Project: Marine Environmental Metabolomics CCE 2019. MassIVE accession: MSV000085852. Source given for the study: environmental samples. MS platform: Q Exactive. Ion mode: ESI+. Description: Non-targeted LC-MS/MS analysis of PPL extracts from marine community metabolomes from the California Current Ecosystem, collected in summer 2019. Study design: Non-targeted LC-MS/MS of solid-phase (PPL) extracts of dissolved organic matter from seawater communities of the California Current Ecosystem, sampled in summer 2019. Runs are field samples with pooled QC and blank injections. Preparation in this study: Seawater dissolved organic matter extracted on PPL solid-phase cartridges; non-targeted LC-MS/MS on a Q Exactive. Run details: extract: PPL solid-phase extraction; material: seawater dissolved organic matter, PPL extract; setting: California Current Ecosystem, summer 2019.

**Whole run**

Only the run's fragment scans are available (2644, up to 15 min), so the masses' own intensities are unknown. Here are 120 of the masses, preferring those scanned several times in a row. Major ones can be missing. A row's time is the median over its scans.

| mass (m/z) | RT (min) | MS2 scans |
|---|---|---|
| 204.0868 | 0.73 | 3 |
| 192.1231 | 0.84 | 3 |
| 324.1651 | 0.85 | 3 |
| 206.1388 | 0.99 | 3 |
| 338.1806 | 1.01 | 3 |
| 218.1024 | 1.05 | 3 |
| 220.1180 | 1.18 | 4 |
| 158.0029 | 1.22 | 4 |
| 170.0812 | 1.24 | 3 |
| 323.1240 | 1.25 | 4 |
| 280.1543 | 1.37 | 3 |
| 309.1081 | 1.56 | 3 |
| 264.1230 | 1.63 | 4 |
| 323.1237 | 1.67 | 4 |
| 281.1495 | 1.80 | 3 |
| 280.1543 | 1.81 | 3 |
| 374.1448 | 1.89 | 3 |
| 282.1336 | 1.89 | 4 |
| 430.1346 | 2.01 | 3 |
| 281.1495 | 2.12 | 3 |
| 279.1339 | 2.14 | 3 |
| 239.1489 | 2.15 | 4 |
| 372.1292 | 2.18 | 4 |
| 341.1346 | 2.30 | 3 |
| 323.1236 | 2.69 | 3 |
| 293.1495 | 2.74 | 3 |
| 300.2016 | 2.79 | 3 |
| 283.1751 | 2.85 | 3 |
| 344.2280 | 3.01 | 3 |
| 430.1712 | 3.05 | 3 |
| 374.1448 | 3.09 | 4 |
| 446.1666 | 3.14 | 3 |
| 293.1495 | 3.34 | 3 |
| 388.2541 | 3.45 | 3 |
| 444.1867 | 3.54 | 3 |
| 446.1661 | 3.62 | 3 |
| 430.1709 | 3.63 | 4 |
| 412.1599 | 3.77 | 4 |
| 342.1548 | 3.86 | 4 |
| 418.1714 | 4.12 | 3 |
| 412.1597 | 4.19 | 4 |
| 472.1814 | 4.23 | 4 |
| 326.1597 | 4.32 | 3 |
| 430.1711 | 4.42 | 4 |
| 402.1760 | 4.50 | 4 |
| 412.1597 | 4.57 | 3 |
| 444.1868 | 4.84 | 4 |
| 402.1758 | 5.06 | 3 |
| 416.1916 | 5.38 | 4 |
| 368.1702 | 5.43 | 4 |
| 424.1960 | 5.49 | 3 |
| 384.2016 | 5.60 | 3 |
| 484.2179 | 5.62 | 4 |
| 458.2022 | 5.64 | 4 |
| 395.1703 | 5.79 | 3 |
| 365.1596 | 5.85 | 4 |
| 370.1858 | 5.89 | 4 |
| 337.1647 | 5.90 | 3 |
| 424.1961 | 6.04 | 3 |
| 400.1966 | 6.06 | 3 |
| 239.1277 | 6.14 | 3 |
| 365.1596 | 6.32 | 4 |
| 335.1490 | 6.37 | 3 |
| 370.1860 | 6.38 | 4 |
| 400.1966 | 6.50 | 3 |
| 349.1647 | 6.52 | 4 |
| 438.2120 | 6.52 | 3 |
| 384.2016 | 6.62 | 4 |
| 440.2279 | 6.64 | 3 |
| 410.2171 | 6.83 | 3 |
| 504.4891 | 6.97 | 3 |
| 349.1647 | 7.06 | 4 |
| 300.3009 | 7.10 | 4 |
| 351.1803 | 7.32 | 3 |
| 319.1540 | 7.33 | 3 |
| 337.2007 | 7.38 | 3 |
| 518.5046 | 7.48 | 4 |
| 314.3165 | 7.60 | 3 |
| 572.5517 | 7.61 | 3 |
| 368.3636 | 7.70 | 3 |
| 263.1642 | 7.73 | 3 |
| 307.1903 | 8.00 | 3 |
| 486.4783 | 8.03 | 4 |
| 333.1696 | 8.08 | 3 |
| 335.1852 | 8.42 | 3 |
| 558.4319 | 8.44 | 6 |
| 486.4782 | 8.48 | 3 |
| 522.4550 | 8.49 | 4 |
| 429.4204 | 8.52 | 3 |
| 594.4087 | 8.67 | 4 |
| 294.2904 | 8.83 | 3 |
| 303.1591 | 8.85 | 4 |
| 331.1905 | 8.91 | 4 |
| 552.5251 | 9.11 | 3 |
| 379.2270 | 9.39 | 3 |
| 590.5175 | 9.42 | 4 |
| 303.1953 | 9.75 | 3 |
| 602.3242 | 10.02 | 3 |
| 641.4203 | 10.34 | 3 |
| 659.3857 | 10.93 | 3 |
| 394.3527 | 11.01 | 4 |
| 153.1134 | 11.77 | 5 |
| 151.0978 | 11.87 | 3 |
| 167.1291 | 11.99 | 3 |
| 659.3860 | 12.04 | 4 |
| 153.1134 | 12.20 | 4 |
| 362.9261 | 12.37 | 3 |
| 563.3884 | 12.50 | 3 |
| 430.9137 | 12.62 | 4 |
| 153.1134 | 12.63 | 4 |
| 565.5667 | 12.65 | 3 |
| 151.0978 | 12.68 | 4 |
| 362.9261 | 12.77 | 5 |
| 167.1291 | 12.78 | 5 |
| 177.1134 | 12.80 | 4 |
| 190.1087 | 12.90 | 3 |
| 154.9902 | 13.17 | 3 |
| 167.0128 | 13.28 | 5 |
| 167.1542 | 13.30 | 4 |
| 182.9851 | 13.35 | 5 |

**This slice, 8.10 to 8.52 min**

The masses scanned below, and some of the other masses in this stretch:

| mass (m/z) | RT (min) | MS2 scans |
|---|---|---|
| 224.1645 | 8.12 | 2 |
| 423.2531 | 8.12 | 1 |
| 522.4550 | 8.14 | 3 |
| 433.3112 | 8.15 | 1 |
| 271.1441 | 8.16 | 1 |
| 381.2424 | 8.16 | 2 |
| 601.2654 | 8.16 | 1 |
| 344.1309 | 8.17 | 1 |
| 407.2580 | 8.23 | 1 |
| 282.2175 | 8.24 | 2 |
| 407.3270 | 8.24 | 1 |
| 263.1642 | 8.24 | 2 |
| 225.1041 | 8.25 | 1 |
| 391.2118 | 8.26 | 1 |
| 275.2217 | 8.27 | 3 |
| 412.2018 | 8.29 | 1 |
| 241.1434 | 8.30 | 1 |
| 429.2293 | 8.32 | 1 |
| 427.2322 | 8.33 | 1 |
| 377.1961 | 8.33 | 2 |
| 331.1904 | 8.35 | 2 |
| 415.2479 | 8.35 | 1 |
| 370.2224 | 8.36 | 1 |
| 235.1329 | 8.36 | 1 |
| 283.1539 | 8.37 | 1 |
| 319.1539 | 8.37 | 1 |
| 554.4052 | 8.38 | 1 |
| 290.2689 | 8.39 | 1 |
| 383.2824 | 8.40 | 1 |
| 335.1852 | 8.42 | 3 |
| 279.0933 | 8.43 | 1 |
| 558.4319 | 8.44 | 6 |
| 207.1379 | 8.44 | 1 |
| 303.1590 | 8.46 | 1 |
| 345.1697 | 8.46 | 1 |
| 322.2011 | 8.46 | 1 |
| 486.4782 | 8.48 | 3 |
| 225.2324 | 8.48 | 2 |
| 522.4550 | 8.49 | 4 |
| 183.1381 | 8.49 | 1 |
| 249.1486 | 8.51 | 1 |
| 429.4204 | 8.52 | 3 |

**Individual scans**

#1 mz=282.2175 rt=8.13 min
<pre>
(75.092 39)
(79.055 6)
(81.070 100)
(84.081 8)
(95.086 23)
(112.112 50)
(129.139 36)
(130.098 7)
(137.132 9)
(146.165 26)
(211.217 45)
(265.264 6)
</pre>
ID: Tentative composition C15H28N3O2+. (p = 0.65).
Assigned peaks:
  75.092 = C3H11N2+
  79.055 = C6H7+
  81.070 = C6H9+
  84.081 = C5H10N+
  95.086 = C7H11+
  112.112 = C7H14N+
  129.139 = C7H17N2+
  130.098 = C5H12N3O+
  137.132 = C10H17+
  146.165 = C7H20N3+
  211.217 = C13H27N2+

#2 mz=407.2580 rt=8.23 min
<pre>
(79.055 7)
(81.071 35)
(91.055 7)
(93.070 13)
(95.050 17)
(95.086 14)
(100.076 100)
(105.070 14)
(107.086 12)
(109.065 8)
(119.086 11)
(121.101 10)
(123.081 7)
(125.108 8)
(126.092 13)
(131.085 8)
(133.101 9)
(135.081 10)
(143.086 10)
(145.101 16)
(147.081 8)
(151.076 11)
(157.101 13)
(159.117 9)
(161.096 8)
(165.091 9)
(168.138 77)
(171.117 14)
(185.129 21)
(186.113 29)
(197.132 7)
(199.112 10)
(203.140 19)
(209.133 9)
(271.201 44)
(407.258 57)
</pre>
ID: Tentative composition C27H35O3+. A better scan would help confirm this. Much of the strong signal is not assigned to this ion.

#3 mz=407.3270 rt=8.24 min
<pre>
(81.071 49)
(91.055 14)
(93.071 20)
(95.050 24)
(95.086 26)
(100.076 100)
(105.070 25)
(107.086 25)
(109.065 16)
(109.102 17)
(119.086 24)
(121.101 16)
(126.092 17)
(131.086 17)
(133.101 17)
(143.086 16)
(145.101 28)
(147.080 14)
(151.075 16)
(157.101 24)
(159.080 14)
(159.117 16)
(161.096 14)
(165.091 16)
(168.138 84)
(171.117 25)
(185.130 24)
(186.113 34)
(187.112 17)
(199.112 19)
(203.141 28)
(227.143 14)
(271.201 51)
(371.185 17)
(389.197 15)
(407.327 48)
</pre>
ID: C24H43N2O3+; most likely C24H42N2O3 as [M+H]+. No structure assigned. (p = 0.77).
Assigned peaks:
  81.071 = C6H9+
  91.055 = C7H7+
  93.071 = C7H9+
  95.050 = C6H7O+
  95.086 = C7H11+
  100.076 = C5H10NO+
  105.070 = C8H9+
  107.086 = C8H11+
  109.065 = C7H9O+
  109.102 = C8H13+
  119.086 = C9H11+
  126.092 = C7H12NO+
  131.086 = C10H11+
  143.086 = C11H11+
  147.080 = C10H11O+
  151.075 = C9H11O2+
  157.101 = C12H13+
  159.080 = C11H11O+
  159.117 = C12H15+
  161.096 = C11H13O+
  165.091 = C10H13O2+
  168.138 = C10H18NO+
  171.117 = C13H15+
  186.113 = C9H16NO3+
  187.112 = C13H15O+
  199.112 = C14H15O+
  203.141 = C9H19N2O3+
  407.327 = C24H43N2O3+ (precursor)

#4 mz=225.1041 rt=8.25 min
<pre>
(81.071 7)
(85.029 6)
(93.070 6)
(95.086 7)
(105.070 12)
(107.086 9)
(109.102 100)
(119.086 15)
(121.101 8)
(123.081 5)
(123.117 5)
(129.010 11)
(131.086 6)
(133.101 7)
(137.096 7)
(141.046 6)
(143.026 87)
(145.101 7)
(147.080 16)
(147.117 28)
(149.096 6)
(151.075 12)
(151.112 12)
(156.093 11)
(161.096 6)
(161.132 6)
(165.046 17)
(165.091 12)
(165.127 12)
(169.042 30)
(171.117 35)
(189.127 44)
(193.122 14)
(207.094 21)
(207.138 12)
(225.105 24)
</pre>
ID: C13H18ClO+; most likely C13H17ClO as [M+H]+. No structure assigned. (p = 0.79).
Assigned peaks:
  81.071 = C6H9+
  93.070 = C7H9+
  95.086 = C7H11+
  105.070 = C8H9+
  107.086 = C8H11+
  109.102 = C8H13+
  119.086 = C9H11+
  123.081 = C8H11O+
  123.117 = C9H15+
  129.010 = C6H6ClO+
  131.086 = C10H11+
  137.096 = C9H13O+
  141.046 = C8H10Cl+
  143.026 = C7H8ClO+
  147.080 = C10H11O+
  147.117 = C11H15+
  149.096 = C10H13O+
  151.112 = C10H15O+
  161.096 = C11H13O+
  161.132 = C12H17+
  165.046 = C10H10Cl+
  165.127 = C11H17O+
  169.042 = C9H10ClO+
  171.117 = C13H15+
  189.127 = C13H17O+
  207.094 = C13H16Cl+
  225.105 = C13H18ClO+ (precursor)

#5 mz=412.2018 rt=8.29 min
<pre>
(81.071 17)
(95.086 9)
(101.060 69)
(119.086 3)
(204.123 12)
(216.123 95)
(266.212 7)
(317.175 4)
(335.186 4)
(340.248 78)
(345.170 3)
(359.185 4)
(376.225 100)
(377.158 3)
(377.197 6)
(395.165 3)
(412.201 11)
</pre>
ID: By mass alone: 101.060 C5H9O2+, 95.086 C7H11+, 81.071 C6H9+.

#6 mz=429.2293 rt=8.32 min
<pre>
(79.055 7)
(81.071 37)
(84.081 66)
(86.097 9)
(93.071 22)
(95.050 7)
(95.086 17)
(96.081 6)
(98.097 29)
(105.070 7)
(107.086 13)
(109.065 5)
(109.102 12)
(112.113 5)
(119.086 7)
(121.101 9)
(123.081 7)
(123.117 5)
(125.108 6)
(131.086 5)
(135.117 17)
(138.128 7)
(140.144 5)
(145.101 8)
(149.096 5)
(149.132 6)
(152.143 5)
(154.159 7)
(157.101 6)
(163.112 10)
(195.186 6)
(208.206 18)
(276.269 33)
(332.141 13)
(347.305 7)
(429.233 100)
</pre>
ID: By mass alone: 163.112 C11H15O+, 157.101 C12H13+, 154.159 C10H20N+, 152.143 C10H18N+, 140.144 C9H18N+, 138.128 C9H16N+, 135.117 C10H15+, 131.086 C10H11+, 125.108 C7H13N2+, 123.117 C9H15+, 123.081 C8H11O+, 119.086 C9H11+, 112.113 C7H14N+, 109.102 C8H13+, 109.065 C7H9O+, 107.086 C8H11+, 105.070 C8H9+, 98.097 C6H12N+, 96.081 C6H10N+, 95.086 C7H11+, 95.050 C6H7O+, 93.071 C7H9+, 86.097 C5H12N+, 84.081 C5H10N+, 81.071 C6H9+. Commonly read as 84.081 (lysine or pipecolate immonium), though other structures fit.

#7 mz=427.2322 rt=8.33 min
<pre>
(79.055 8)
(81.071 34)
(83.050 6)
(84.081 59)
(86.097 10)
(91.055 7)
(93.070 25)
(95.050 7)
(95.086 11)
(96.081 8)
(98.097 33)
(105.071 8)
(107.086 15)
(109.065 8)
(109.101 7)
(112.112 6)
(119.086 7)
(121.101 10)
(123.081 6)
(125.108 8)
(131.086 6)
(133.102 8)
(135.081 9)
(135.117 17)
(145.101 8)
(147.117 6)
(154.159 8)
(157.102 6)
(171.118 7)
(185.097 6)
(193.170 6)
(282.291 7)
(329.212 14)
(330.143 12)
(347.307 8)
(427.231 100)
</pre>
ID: By mass alone: 171.118 C13H15+, 157.102 C12H13+, 154.159 C10H20N+, 147.117 C11H15+, 135.117 C10H15+, 135.081 C9H11O+, 131.086 C10H11+, 125.108 C7H13N2+, 123.081 C8H11O+, 119.086 C9H11+, 112.112 C7H14N+, 109.101 C8H13+, 109.065 C7H9O+, 107.086 C8H11+, 105.071 C8H9+, 98.097 C6H12N+, 96.081 C6H10N+, 95.086 C7H11+, 95.050 C6H7O+, 93.070 C7H9+, 91.055 C7H7+, 86.097 C5H12N+, 84.081 C5H10N+, 83.050 C5H7O+, 81.071 C6H9+. Commonly read as 86.097 (leucine or isoleucine immonium), 84.081 (lysine or pipecolate immonium), though other structures fit.

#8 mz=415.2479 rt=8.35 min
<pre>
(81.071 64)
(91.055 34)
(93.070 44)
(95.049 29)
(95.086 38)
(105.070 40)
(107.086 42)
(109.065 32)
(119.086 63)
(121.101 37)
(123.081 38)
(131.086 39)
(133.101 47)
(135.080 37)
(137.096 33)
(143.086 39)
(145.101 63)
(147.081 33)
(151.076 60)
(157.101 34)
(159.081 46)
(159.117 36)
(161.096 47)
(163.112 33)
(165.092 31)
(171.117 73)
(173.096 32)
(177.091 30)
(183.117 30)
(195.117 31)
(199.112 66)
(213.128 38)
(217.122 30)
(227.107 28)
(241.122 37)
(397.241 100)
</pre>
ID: C25H35O5+; most likely C25H34O5 as [M+H]+. No structure assigned. (p = 0.82).
Assigned peaks:
  81.071 = C6H9+
  91.055 = C7H7+
  93.070 = C7H9+
  95.049 = C6H7O+
  95.086 = C7H11+
  105.070 = C8H9+
  107.086 = C8H11+
  109.065 = C7H9O+
  119.086 = C9H11+
  123.081 = C8H11O+
  131.086 = C10H11+
  135.080 = C9H11O+
  137.096 = C9H13O+
  143.086 = C11H11+
  147.081 = C10H11O+
  151.076 = C9H11O2+
  157.101 = C12H13+
  159.081 = C11H11O+
  159.117 = C12H15+
  161.096 = C11H13O+
  163.112 = C11H15O+
  165.092 = C10H13O2+
  171.117 = C13H15+
  173.096 = C12H13O+
  177.091 = C11H13O2+
  183.117 = C14H15+
  195.117 = C15H15+
  199.112 = C14H15O+
  213.128 = C15H17O+
  217.122 = C14H17O2+
  227.107 = C15H15O2+
  241.122 = C16H17O2+

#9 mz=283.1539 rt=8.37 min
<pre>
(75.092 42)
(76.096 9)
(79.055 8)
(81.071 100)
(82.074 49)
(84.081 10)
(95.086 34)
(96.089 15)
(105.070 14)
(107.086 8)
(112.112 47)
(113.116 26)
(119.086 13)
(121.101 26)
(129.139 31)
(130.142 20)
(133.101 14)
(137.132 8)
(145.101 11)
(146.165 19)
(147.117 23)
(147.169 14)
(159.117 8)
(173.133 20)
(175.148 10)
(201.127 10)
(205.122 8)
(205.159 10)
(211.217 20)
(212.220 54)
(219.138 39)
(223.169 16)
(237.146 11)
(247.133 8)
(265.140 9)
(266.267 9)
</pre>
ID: C15H23O5+; most likely C15H22O5 as [M+H]+. No structure assigned.

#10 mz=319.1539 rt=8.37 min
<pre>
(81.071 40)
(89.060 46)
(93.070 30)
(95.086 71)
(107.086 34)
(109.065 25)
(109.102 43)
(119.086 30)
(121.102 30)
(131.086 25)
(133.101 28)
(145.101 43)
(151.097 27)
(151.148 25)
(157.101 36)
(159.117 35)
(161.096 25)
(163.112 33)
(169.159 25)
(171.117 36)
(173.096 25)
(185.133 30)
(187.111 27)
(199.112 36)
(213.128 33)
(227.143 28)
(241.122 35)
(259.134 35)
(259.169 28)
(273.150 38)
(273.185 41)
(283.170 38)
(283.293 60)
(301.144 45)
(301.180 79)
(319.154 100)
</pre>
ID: C18H23O5+; most likely C18H22O5 as [M+H]+. No structure assigned. (p = 0.72).
Assigned peaks:
  81.071 = C6H9+
  93.070 = C7H9+
  95.086 = C7H11+
  107.086 = C8H11+
  109.065 = C7H9O+
  109.102 = C8H13+
  119.086 = C9H11+
  131.086 = C10H11+
  151.097 = C6H15O4+
  151.148 = C11H19+
  157.101 = C12H13+
  159.117 = C12H15+
  161.096 = C11H13O+
  163.112 = C11H15O+
  171.117 = C13H15+
  173.096 = C12H13O+
  185.133 = C14H17+
  199.112 = C14H15O+
  213.128 = C15H17O+
  227.143 = C16H19O+
  241.122 = C16H17O2+
  259.134 = C16H19O3+
  273.150 = C17H21O3+
  301.144 = C18H21O4+
  319.154 = C18H23O5+ (precursor)

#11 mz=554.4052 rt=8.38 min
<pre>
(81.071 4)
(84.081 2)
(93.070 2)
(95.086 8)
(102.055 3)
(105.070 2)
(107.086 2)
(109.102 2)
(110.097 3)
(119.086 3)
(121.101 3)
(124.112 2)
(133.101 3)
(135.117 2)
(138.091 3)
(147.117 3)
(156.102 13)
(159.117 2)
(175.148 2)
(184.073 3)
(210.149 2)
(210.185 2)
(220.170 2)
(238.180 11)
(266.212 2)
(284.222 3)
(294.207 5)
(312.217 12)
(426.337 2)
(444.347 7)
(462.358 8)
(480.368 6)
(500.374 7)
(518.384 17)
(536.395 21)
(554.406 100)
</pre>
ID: Composition C31H56NO7+; not identified further. (p = 0.91).
Assigned peaks:
  81.071 = C6H9+
  84.081 = C5H10N+
  93.070 = C7H9+
  95.086 = C7H11+
  102.055 = C4H8NO2+
  105.070 = C8H9+
  107.086 = C8H11+
  109.102 = C8H13+
  110.097 = C7H12N+
  119.086 = C9H11+
  124.112 = C8H14N+
  135.117 = C10H15+
  138.091 = C8H12NO+
  147.117 = C11H15+
  156.102 = C8H14NO2+
  159.117 = C12H15+
  175.148 = C13H19+
  210.149 = C12H20NO2+
  210.185 = C13H24NO+
  220.170 = C14H22NO+
  238.180 = C14H24NO2+
  266.212 = C16H28NO2+
  294.207 = C17H28NO3+
  426.337 = C28H44NO2+
  444.347 = C28H46NO3+
  462.358 = C28H48NO4+
  500.374 = C31H50NO4+
  536.395 = C31H54NO6+
  554.406 = C31H56NO7+ (precursor)

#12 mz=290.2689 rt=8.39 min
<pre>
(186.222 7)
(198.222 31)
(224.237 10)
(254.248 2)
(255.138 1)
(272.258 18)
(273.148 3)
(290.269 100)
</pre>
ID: [M+H]+ of C16H35NO3; a weak lead is 2-(dodecylamino)-2-(hydroxymethyl)propane-1,3-diol, CCCCCCCCCCCCNC(CO)(CO)CO or something close to it. (p = 0.66). Class: Organonitrogen compounds.
Assigned peaks:
  186.222 = C12H28N+
  198.222 = C13H28N+
  224.237 = C15H30N+
  254.248 = C16H32NO+
  272.258 = C16H34NO2+
  290.269 = C16H36NO3+ (precursor)

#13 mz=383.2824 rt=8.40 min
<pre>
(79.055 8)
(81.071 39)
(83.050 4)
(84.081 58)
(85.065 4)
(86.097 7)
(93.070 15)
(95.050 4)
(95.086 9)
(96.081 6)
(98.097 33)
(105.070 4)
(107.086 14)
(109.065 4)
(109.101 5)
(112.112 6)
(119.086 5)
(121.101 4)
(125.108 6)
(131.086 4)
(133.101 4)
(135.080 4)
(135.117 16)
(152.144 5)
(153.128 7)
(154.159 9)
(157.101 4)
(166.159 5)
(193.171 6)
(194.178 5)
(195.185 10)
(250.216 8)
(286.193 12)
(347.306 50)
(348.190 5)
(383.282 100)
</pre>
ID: Losses from the precursor: HCl to 347.306. By mass alone: 166.159 C11H20N+, 157.101 C12H13+, 153.128 C10H17O+, 152.144 C10H18N+, 135.117 C10H15+, 135.080 C9H11O+, 131.086 C10H11+, 125.108 C7H13N2+, 119.086 C9H11+, 112.112 C7H14N+, 109.101 C8H13+, 109.065 C7H9O+, 107.086 C8H11+, 105.070 C8H9+, 98.097 C6H12N+, 96.081 C6H10N+, 95.086 C7H11+, 95.050 C6H7O+, 93.070 C7H9+, 86.097 C5H12N+, 85.065 C5H9O+, 84.081 C5H10N+, 83.050 C5H7O+, 81.071 C6H9+, 79.055 C6H7+. Commonly read as 84.081 (lysine or pipecolate immonium), though other structures fit.

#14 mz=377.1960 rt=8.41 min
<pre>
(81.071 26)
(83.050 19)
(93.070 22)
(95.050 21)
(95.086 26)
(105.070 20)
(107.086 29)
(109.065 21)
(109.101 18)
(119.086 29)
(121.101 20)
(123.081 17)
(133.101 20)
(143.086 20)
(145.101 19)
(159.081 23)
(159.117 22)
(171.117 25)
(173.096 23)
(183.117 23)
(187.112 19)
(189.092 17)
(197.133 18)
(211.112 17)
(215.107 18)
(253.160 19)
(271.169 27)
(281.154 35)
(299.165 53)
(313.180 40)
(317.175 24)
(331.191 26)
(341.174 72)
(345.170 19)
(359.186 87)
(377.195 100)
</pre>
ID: C21H29O6+; most likely C21H28O6 as [M+H]+. No structure assigned. (p = 0.91). Class: Prenol lipids.
Assigned peaks:
  81.071 = C6H9+
  83.050 = C5H7O+
  93.070 = C7H9+
  95.050 = C6H7O+
  95.086 = C7H11+
  105.070 = C8H9+
  107.086 = C8H11+
  109.065 = C7H9O+
  109.101 = C8H13+
  119.086 = C9H11+
  123.081 = C8H11O+
  143.086 = C11H11+
  159.081 = C11H11O+
  159.117 = C12H15+
  171.117 = C13H15+
  173.096 = C12H13O+
  183.117 = C14H15+
  187.112 = C13H15O+
  189.092 = C12H13O2+
  197.133 = C15H17+
  211.112 = C15H15O+
  215.107 = C14H15O2+
  253.160 = C18H21O+
  271.169 = C18H23O2+
  281.154 = C19H21O2+
  299.165 = C19H23O3+
  313.180 = C20H25O3+
  317.175 = C19H25O4+
  331.191 = C20H27O4+
  345.170 = C20H25O5+
  359.186 = C21H27O5+
  377.195 = C21H29O6+ (precursor)

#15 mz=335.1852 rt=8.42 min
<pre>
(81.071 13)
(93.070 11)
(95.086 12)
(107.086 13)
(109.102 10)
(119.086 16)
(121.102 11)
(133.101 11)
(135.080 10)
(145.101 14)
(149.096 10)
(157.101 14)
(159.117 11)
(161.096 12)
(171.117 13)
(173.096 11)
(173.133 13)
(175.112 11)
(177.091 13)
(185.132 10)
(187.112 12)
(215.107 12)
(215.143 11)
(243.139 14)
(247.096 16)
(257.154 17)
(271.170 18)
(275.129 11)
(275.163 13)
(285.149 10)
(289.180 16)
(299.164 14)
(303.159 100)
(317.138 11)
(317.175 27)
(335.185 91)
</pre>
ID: Composition C19H27O5+; not identified further. (p = 1.00).
Assigned peaks:
  81.071 = C6H9+
  93.070 = C7H9+
  95.086 = C7H11+
  107.086 = C8H11+
  109.102 = C8H13+
  119.086 = C9H11+
  135.080 = C9H11O+
  149.096 = C10H13O+
  157.101 = C12H13+
  159.117 = C12H15+
  161.096 = C11H13O+
  171.117 = C13H15+
  173.096 = C12H13O+
  173.133 = C13H17+
  175.112 = C12H15O+
  177.091 = C11H13O2+
  185.132 = C14H17+
  187.112 = C13H15O+
  215.107 = C14H15O2+
  215.143 = C15H19O+
  243.139 = C16H19O2+
  247.096 = C14H15O4+
  257.154 = C17H21O2+
  271.170 = C18H23O2+
  275.129 = C16H19O4+
  285.149 = C18H21O3+
  289.180 = C18H25O3+
  299.164 = C19H23O3+
  317.175 = C19H25O4+
  335.185 = C19H27O5+ (precursor)

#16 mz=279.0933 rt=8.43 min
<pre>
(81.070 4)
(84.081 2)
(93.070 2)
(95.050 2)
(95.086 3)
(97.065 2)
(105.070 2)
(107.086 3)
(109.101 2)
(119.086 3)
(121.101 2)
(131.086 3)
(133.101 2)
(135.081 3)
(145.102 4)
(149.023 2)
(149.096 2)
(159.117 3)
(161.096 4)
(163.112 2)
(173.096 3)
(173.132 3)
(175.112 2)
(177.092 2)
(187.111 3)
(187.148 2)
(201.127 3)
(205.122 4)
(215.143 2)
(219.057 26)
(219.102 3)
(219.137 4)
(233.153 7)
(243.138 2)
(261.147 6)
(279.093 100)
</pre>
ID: Composition C18H16OP+; not identified further.

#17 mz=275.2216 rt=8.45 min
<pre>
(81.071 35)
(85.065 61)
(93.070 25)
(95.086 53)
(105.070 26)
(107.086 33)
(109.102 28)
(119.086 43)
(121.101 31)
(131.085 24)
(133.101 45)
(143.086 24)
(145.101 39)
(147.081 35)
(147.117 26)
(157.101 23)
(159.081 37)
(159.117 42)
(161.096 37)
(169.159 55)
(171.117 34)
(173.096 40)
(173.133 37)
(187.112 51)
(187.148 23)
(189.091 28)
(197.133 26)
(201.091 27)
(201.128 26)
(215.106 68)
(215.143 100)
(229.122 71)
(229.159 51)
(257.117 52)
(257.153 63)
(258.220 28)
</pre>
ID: C15H31O4+; most likely C15H30O4 as [M+H]+. No structure assigned.

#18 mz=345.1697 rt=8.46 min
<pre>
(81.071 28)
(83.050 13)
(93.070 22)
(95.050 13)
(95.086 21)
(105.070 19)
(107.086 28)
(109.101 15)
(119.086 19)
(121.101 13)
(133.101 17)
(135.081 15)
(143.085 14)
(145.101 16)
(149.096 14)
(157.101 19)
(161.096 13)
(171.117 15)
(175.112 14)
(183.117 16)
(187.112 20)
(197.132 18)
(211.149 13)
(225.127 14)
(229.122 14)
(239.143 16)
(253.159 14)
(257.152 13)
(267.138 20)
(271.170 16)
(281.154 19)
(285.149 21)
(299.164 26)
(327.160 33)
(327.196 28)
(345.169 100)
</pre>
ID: Composition C20H25O5+; not identified further. (p = 1.00).
Assigned peaks:
  81.071 = C6H9+
  83.050 = C5H7O+
  93.070 = C7H9+
  95.050 = C6H7O+
  95.086 = C7H11+
  105.070 = C8H9+
  107.086 = C8H11+
  109.101 = C8H13+
  119.086 = C9H11+
  135.081 = C9H11O+
  143.085 = C11H11+
  149.096 = C10H13O+
  157.101 = C12H13+
  161.096 = C11H13O+
  171.117 = C13H15+
  175.112 = C12H15O+
  183.117 = C14H15+
  187.112 = C13H15O+
  197.132 = C15H17+
  211.149 = C16H19+
  253.159 = C18H21O+
  267.138 = C18H19O2+
  271.170 = C18H23O2+
  281.154 = C19H21O2+
  285.149 = C18H21O3+
  299.164 = C19H23O3+
  327.160 = C20H23O4+
  345.169 = C20H25O5+ (precursor)

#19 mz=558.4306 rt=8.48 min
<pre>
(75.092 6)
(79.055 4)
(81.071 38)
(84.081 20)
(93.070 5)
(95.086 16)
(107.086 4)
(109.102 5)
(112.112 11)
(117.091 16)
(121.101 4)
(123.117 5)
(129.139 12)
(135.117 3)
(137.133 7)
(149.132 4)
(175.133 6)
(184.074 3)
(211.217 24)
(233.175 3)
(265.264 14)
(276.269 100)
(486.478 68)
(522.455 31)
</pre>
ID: Losses from the precursor: HCl to 522.455. By mass alone: 137.133 C10H17+, 129.139 C7H17N2+, 117.091 C6H13O2+, 112.112 C7H14N+, 109.102 C8H13+, 95.086 C7H11+, 84.081 C5H10N+, 81.071 C6H9+, 75.092 C3H11N2+. Commonly read as 84.081 (lysine or pipecolate immonium), though other structures fit.

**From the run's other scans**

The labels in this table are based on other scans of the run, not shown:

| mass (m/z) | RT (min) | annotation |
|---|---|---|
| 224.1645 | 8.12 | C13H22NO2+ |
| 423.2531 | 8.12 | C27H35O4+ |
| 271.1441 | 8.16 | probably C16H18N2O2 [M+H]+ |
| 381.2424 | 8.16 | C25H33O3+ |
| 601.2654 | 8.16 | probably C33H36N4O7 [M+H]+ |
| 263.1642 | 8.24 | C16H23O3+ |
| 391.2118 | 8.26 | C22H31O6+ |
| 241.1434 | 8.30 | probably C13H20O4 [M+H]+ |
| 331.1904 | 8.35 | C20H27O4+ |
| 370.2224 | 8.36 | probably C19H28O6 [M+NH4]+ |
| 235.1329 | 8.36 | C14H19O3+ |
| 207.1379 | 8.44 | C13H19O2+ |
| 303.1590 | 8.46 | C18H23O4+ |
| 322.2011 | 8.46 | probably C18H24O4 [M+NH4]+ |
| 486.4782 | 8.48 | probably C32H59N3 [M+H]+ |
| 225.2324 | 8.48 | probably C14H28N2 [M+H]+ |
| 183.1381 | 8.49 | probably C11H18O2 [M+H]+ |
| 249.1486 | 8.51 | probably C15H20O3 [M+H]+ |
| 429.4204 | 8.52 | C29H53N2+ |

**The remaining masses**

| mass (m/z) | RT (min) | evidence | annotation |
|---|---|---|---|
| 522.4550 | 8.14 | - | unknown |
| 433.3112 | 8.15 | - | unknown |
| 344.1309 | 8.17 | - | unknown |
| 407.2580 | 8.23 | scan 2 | tentatively C27H35O3+ (the spectrum may be mixed) |
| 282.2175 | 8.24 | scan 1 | tentatively C15H28N3O2+ |
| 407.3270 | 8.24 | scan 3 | probably C24H42N2O3 [M+H]+ |
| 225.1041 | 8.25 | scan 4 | probably C13H17ClO [M+H]+ |
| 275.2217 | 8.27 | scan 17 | probably C15H30O4 [M+H]+ |
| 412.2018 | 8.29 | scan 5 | unknown |
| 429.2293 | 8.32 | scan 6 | unknown |
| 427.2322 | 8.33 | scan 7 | unknown |
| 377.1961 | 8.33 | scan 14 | probably C21H28O6 [M+H]+ |
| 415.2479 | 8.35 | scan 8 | probably C25H34O5 [M+H]+ |
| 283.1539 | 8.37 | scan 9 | probably C15H22O5 [M+H]+ |
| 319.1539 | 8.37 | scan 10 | probably C18H22O5 [M+H]+ |
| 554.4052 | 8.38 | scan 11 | C31H56NO7+ |
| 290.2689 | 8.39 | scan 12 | tentatively 2-(dodecylamino)-2-(hydroxymethyl)propane-1,3-diol or an isomer, C16H35NO3 [M+H]+, usually a lab contaminant |
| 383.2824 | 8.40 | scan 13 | unknown |
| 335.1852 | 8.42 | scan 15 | C19H27O5+ |
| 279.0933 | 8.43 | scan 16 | probably C18H16OP+ |
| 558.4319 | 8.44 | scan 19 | unknown |
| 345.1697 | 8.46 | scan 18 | C20H25O5+ |
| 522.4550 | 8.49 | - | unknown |